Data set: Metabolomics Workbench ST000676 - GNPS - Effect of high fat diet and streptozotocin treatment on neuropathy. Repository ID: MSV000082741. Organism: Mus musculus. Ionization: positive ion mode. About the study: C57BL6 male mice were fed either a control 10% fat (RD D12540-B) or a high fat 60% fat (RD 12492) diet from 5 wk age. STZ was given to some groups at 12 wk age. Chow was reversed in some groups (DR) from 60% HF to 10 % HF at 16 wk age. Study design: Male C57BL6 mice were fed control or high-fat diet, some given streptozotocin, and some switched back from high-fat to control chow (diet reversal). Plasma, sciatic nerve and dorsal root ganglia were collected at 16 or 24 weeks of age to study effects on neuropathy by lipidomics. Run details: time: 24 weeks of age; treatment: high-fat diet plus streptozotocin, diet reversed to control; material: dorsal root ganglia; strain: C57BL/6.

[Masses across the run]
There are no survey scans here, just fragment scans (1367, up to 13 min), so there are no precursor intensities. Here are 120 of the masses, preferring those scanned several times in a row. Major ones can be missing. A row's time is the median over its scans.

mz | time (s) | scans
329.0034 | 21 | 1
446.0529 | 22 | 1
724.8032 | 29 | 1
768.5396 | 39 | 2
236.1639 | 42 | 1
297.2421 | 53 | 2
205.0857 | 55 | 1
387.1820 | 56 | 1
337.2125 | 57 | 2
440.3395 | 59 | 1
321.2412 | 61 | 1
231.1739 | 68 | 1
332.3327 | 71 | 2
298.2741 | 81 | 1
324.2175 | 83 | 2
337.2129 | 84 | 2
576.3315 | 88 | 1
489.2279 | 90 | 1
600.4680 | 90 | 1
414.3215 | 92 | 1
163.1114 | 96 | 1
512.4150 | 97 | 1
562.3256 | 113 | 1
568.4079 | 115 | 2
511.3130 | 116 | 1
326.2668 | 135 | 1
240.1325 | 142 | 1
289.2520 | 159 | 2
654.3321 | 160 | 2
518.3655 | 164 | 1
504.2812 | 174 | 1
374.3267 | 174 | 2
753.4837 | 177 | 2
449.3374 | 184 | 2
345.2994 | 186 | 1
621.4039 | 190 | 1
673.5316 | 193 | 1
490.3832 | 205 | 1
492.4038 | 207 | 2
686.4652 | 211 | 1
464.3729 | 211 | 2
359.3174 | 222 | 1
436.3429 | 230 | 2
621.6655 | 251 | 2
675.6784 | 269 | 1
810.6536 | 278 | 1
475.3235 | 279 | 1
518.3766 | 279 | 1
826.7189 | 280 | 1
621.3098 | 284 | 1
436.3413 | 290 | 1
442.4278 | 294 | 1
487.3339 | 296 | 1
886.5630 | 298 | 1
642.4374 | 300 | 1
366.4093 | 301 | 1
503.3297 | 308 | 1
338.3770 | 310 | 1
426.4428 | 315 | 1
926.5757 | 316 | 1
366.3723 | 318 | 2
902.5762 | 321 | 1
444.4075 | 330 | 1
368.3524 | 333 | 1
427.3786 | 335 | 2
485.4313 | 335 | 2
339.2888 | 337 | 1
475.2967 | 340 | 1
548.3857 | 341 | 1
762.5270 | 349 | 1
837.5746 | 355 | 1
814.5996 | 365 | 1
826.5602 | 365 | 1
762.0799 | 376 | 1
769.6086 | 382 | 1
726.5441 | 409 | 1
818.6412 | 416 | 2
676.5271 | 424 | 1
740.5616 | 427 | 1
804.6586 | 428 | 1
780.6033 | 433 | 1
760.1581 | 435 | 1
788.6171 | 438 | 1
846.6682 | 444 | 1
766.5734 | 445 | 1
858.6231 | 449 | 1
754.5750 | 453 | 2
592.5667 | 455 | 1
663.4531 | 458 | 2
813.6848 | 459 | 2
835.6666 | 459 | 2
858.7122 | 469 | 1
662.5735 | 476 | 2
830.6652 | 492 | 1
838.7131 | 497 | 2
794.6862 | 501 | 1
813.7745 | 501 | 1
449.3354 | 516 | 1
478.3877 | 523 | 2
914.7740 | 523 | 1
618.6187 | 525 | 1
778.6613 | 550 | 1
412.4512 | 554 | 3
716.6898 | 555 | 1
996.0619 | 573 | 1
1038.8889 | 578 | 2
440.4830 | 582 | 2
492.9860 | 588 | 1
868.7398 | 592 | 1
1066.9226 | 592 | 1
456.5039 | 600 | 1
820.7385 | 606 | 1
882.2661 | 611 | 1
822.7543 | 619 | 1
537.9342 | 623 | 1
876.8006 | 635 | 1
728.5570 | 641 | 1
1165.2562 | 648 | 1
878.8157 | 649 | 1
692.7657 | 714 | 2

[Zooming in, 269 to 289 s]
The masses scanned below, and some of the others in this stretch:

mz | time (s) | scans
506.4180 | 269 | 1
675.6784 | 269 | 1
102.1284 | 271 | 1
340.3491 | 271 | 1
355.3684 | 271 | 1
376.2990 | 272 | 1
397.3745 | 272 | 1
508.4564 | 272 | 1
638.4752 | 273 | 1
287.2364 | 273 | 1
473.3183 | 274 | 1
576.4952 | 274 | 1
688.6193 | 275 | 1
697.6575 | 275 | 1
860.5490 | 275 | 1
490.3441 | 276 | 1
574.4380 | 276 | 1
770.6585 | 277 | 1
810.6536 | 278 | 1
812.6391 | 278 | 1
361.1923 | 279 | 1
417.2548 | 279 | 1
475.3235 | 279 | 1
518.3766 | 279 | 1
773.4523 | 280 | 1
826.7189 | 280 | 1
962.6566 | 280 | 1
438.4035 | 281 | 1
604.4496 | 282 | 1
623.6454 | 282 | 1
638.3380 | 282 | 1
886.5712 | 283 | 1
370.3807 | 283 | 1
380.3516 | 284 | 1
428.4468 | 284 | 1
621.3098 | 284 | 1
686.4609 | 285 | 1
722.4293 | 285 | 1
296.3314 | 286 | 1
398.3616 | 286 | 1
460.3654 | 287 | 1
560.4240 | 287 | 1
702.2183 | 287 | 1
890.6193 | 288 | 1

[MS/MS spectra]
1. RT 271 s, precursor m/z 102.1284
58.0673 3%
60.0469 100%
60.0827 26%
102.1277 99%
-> Best ion formula, uncertain: C6H16N+.

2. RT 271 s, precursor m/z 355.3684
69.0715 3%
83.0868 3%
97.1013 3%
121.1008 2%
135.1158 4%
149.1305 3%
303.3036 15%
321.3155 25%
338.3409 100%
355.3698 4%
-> Best ion formula, uncertain: C22H47N2O+. Estimated probability 0.81.
Fragment ions: m/z 355.3698 precursor | m/z 338.3409 C22H44NO+ (NH3 lost) | m/z 135.1158 C10H15+

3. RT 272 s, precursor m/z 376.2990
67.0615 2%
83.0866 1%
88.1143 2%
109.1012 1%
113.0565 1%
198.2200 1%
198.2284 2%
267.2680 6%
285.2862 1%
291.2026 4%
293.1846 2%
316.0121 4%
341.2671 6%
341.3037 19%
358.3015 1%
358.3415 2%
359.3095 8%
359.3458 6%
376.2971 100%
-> Best ion formula, uncertain: C22H43KNO+. Another ion of the same compound would help confirm this.

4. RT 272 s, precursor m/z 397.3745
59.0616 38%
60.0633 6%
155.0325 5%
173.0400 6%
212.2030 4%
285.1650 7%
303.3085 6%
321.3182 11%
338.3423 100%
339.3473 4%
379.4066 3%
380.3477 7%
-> Fragments with one fitting formula: 59.0616 C2H7N2+. Candidate ion formulas, none certain: C20H45N8+ 0.22.

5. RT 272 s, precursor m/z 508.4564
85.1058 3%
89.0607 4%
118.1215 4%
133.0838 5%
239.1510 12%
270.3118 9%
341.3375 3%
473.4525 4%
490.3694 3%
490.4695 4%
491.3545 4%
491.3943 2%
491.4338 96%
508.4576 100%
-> Candidate ion formulas, none certain: C32H59N3Na+ 0.87. The first would be C32H59N3 as [M+Na]+. Assuming C32H59N3Na+: fragment formulas: 491.4338 C32H56N2Na+, 239.1510 C14H20N2Na+.

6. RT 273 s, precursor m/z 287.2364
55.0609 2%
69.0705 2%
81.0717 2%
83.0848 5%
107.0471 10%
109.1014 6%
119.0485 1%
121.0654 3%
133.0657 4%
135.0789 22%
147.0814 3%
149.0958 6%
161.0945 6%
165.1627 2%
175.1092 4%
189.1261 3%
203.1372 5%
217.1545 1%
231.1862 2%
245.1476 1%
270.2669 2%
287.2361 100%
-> Likely formula C20H30O ([M+H]+, ion C20H31O+). Estimated probability 0.85.
Fragment ions: m/z 287.2361 precursor | m/z 189.1261 C13H17O+ (C7H14 lost) | m/z 165.1627 C12H21+ | m/z 161.0945 C11H13O+ | m/z 149.0958 C10H13O+ | m/z 147.0814 C10H11O+ | m/z 135.0789 C9H11O+ | m/z 133.0657 C9H9O+ | m/z 121.0654 C8H9O+ | m/z 119.0485 C8H7O+ | m/z 109.1014 C8H13+ | m/z 83.0848 C6H11+ | m/z 69.0705 C5H9+

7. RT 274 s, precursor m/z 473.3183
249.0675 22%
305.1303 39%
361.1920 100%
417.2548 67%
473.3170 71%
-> Best ion formula, uncertain: C29H46O3P+. Estimated probability 0.72. Likely class: Benzene and substituted derivatives.
Fragment ions: m/z 473.3170 precursor | m/z 417.2548 C25H38O3P+ (C4H8 lost) | m/z 361.1920 C21H30O3P+ | m/z 305.1303 C17H22O3P+

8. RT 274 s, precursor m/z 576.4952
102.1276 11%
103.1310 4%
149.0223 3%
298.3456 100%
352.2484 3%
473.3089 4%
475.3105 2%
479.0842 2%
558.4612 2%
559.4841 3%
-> Best ion formula, uncertain: C36H66NO4+. A better scan would help confirm this. Estimated probability 0.56.
Fragment ions: m/z 298.3456 C20H44N+

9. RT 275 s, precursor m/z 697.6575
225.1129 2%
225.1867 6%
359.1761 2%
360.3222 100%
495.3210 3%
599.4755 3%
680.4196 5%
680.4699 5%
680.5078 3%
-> Best ion formula, uncertain: C44H86N2NaO2+. Another ion of the same compound would help confirm this. Estimated probability 0.76.
Fragment ions: m/z 360.3222 C22H43NNaO+

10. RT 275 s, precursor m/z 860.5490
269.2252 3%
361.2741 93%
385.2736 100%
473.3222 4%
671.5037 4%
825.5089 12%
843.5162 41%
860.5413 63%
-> Best ion formula, uncertain: C48H79NO10P+.
Fragment ions: m/z 860.5413 precursor | m/z 843.5162 C48H76O10P+ (NH3 lost) | m/z 825.5089 C48H74O9P+ (H2O + NH3 lost) | m/z 361.2741 C23H37O3+

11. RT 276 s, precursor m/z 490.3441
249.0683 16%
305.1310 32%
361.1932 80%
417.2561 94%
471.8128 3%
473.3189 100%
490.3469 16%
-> Best ion formula, uncertain: C29H49NO3P+. Estimated probability 0.78. Likely class: Benzene and substituted derivatives.
Fragment ions: m/z 490.3469 precursor | m/z 473.3189 C29H46O3P+ (NH3 lost) | m/z 417.2561 C25H38O3P+ (C4H11N lost) | m/z 361.1932 C21H30O3P+ | m/z 305.1310 C17H22O3P+

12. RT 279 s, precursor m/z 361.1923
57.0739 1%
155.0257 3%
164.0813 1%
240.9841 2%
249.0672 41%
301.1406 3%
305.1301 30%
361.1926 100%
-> Likely formula C21H29O3P ([M+H]+, ion C21H30O3P+). Estimated probability 0.96. Likely class: Benzene and substituted derivatives.
Fragment ions: m/z 361.1926 precursor | m/z 305.1301 C17H22O3P+ (C4H8 lost) | m/z 249.0672 C13H14O3P+

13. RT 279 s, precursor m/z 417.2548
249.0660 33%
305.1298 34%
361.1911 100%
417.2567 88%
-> Likely formula C25H37O3P ([M+H]+, ion C25H38O3P+). A better scan would help confirm this. Estimated probability 0.84.
Fragment ions: m/z 417.2567 precursor | m/z 361.1911 C21H30O3P+ (C4H8 lost) | m/z 305.1298 C17H22O3P+ | m/z 249.0660 C13H14O3P+
Possible structures for C25H37O3P [M+H]+ (probability): CC(C)(C)c1ccc(OP(C)(=O)Oc2ccc(C(C)(C)C)cc2C(C)(C)C)cc1 (in silico): 6% | Cc1ccc(OP(O)Oc2ccc(C(C)(C)C)cc2C(C)(C)C)c(C(C)(C)C)c1: 4% | Cc1cc(C(C)(C)C)ccc1OP(O)Oc1ccc(C(C)(C)C)cc1C(C)(C)C: 3% | other: 87%

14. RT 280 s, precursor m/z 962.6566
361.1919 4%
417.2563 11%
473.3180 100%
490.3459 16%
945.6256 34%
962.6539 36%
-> Best ion formula, uncertain: C58H94NO6P2+. Another ion of the same compound would help confirm this. Estimated probability 0.52.
Fragment ions: m/z 962.6539 precursor | m/z 945.6256 C58H91O6P2+ (NH3 lost)

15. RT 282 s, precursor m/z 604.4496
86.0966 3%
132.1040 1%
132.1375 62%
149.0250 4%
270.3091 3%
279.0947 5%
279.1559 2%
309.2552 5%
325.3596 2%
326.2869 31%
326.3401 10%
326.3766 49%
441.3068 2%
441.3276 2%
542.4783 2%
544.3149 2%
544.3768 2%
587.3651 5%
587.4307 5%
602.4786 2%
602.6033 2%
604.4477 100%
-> Fragments with one fitting formula: 132.1375 C7H18NO+, 86.0966 C5H12N+.

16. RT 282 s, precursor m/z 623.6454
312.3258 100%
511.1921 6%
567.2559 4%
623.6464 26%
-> Best ion formula, uncertain: C40H83N2O2+. Estimated probability 0.70.
Fragment ions: m/z 623.6464 precursor | m/z 312.3258 C20H42NO+

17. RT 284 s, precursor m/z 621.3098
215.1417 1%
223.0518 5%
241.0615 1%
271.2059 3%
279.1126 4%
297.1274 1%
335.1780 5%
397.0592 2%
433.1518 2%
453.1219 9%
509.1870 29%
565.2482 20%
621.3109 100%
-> Likely formula C33H50O7P2 ([M+H]+, ion C33H51O7P2+). Estimated probability 0.93.
Fragment ions: m/z 621.3109 precursor | m/z 565.2482 C29H43O7P2+ (C4H8 lost) | m/z 509.1870 C25H35O7P2+ | m/z 453.1219 C21H27O7P2+ | m/z 433.1518 C19H31O7P2+ | m/z 397.0592 C17H19O7P2+ | m/z 271.2059 C19H27O+ | m/z 223.0518 C11H12O3P+ | m/z 215.1417 C15H19O+

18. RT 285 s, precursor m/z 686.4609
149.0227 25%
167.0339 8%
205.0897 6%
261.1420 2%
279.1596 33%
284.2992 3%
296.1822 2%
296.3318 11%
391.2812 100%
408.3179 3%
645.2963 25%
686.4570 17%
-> Best ion formula, uncertain: C40H64NO8+. Another ion of the same compound would help confirm this. Estimated probability 0.67.
Fragment ions: m/z 686.4570 precursor | m/z 391.2812 C24H39O4+ | m/z 296.3318 C20H42N+ | m/z 279.1596 C16H23O4+ | m/z 167.0339 C8H7O4+ | m/z 149.0227 C8H5O3+

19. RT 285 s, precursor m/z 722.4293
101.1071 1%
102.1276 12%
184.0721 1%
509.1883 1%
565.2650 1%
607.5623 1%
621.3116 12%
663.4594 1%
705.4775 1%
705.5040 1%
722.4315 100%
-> Fragments with one fitting formula: 102.1276 C6H16N+, 101.1071 C5H13N2+.

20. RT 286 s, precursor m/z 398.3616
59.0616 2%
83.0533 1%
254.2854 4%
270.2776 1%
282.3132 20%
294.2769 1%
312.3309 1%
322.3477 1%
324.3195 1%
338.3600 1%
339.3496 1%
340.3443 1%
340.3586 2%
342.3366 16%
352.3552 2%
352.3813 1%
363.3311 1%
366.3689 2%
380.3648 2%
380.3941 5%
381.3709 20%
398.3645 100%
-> Likely formula C24H47NO3 ([M+H]+, ion C24H48NO3+). A better scan would help confirm this. Estimated probability 0.76.
Fragment ions: m/z 398.3645 precursor | m/z 352.3552 C23H46NO+ (CH2O2 lost) | m/z 342.3366 C21H44NO2+ (C3H4O lost) | m/z 340.3586 C22H46NO+ (C2H2O2 lost) | m/z 322.3477 C22H44N+ (C2H4O3 lost) | m/z 294.2769 C19H36NO+ | m/z 282.3132 C19H40N+ | m/z 270.2776 C17H36NO+ | m/z 254.2854 C17H36N+

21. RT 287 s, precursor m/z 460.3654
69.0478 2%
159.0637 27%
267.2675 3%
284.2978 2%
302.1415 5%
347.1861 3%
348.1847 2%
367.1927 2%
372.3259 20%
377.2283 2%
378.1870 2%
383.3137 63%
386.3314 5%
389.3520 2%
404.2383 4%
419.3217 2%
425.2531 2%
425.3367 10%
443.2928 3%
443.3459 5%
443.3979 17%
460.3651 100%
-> Best ion formula, uncertain: C25H50NO6+.
Fragment ions: m/z 460.3651 precursor | m/z 383.3137 C23H43O4+ (C2H7NO2 lost) | m/z 267.2675 C18H35O+ | m/z 159.0637 C7H11O4+

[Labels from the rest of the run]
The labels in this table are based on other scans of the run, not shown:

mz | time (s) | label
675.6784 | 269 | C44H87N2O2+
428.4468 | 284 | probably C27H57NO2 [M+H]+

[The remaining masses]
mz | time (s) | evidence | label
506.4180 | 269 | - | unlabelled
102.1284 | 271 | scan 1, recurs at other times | tentatively C6H16N+ (perhaps background, or a peak's tail)
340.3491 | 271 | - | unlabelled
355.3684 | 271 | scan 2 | tentatively C22H47N2O+
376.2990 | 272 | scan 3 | tentatively C22H43KNO+
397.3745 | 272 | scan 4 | unlabelled
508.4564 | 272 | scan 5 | unlabelled
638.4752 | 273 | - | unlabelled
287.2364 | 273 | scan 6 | probably C20H30O [M+H]+
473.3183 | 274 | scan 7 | tentatively C29H46O3P+
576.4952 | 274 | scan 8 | tentatively C36H66NO4+
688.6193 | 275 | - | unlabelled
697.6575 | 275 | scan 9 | tentatively C44H86N2NaO2+
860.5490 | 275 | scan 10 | tentatively C48H79NO10P+
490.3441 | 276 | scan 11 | tentatively C29H49NO3P+
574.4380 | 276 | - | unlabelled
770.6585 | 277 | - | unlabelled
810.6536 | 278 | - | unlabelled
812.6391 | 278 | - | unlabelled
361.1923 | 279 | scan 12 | probably C21H29O3P [M+H]+
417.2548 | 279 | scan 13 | probably C25H37O3P [M+H]+
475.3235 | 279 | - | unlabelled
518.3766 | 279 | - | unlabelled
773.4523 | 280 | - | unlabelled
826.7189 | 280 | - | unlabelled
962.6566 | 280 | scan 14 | tentatively C58H94NO6P2+
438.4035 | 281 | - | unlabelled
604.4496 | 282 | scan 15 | unlabelled
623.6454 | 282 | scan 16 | tentatively C40H83N2O2+
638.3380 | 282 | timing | probably [M+NH4]+ of the molecule that gives 621.3098 (C33H50O7P2)
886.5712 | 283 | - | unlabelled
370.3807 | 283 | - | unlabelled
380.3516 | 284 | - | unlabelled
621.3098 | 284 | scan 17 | probably C33H50O7P2 [M+H]+
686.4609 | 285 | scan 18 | tentatively C40H64NO8+
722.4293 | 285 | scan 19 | unlabelled
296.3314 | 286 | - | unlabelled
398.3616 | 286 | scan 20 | probably C24H47NO3 [M+H]+
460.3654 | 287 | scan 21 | tentatively C25H50NO6+
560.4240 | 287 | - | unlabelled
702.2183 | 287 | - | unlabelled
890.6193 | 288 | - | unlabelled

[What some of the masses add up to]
- At 284 s, 2 masses probably come from one molecule, C33H50O7P2: 621.3098 [M+H]+ and 638.3380 [M+NH4]+.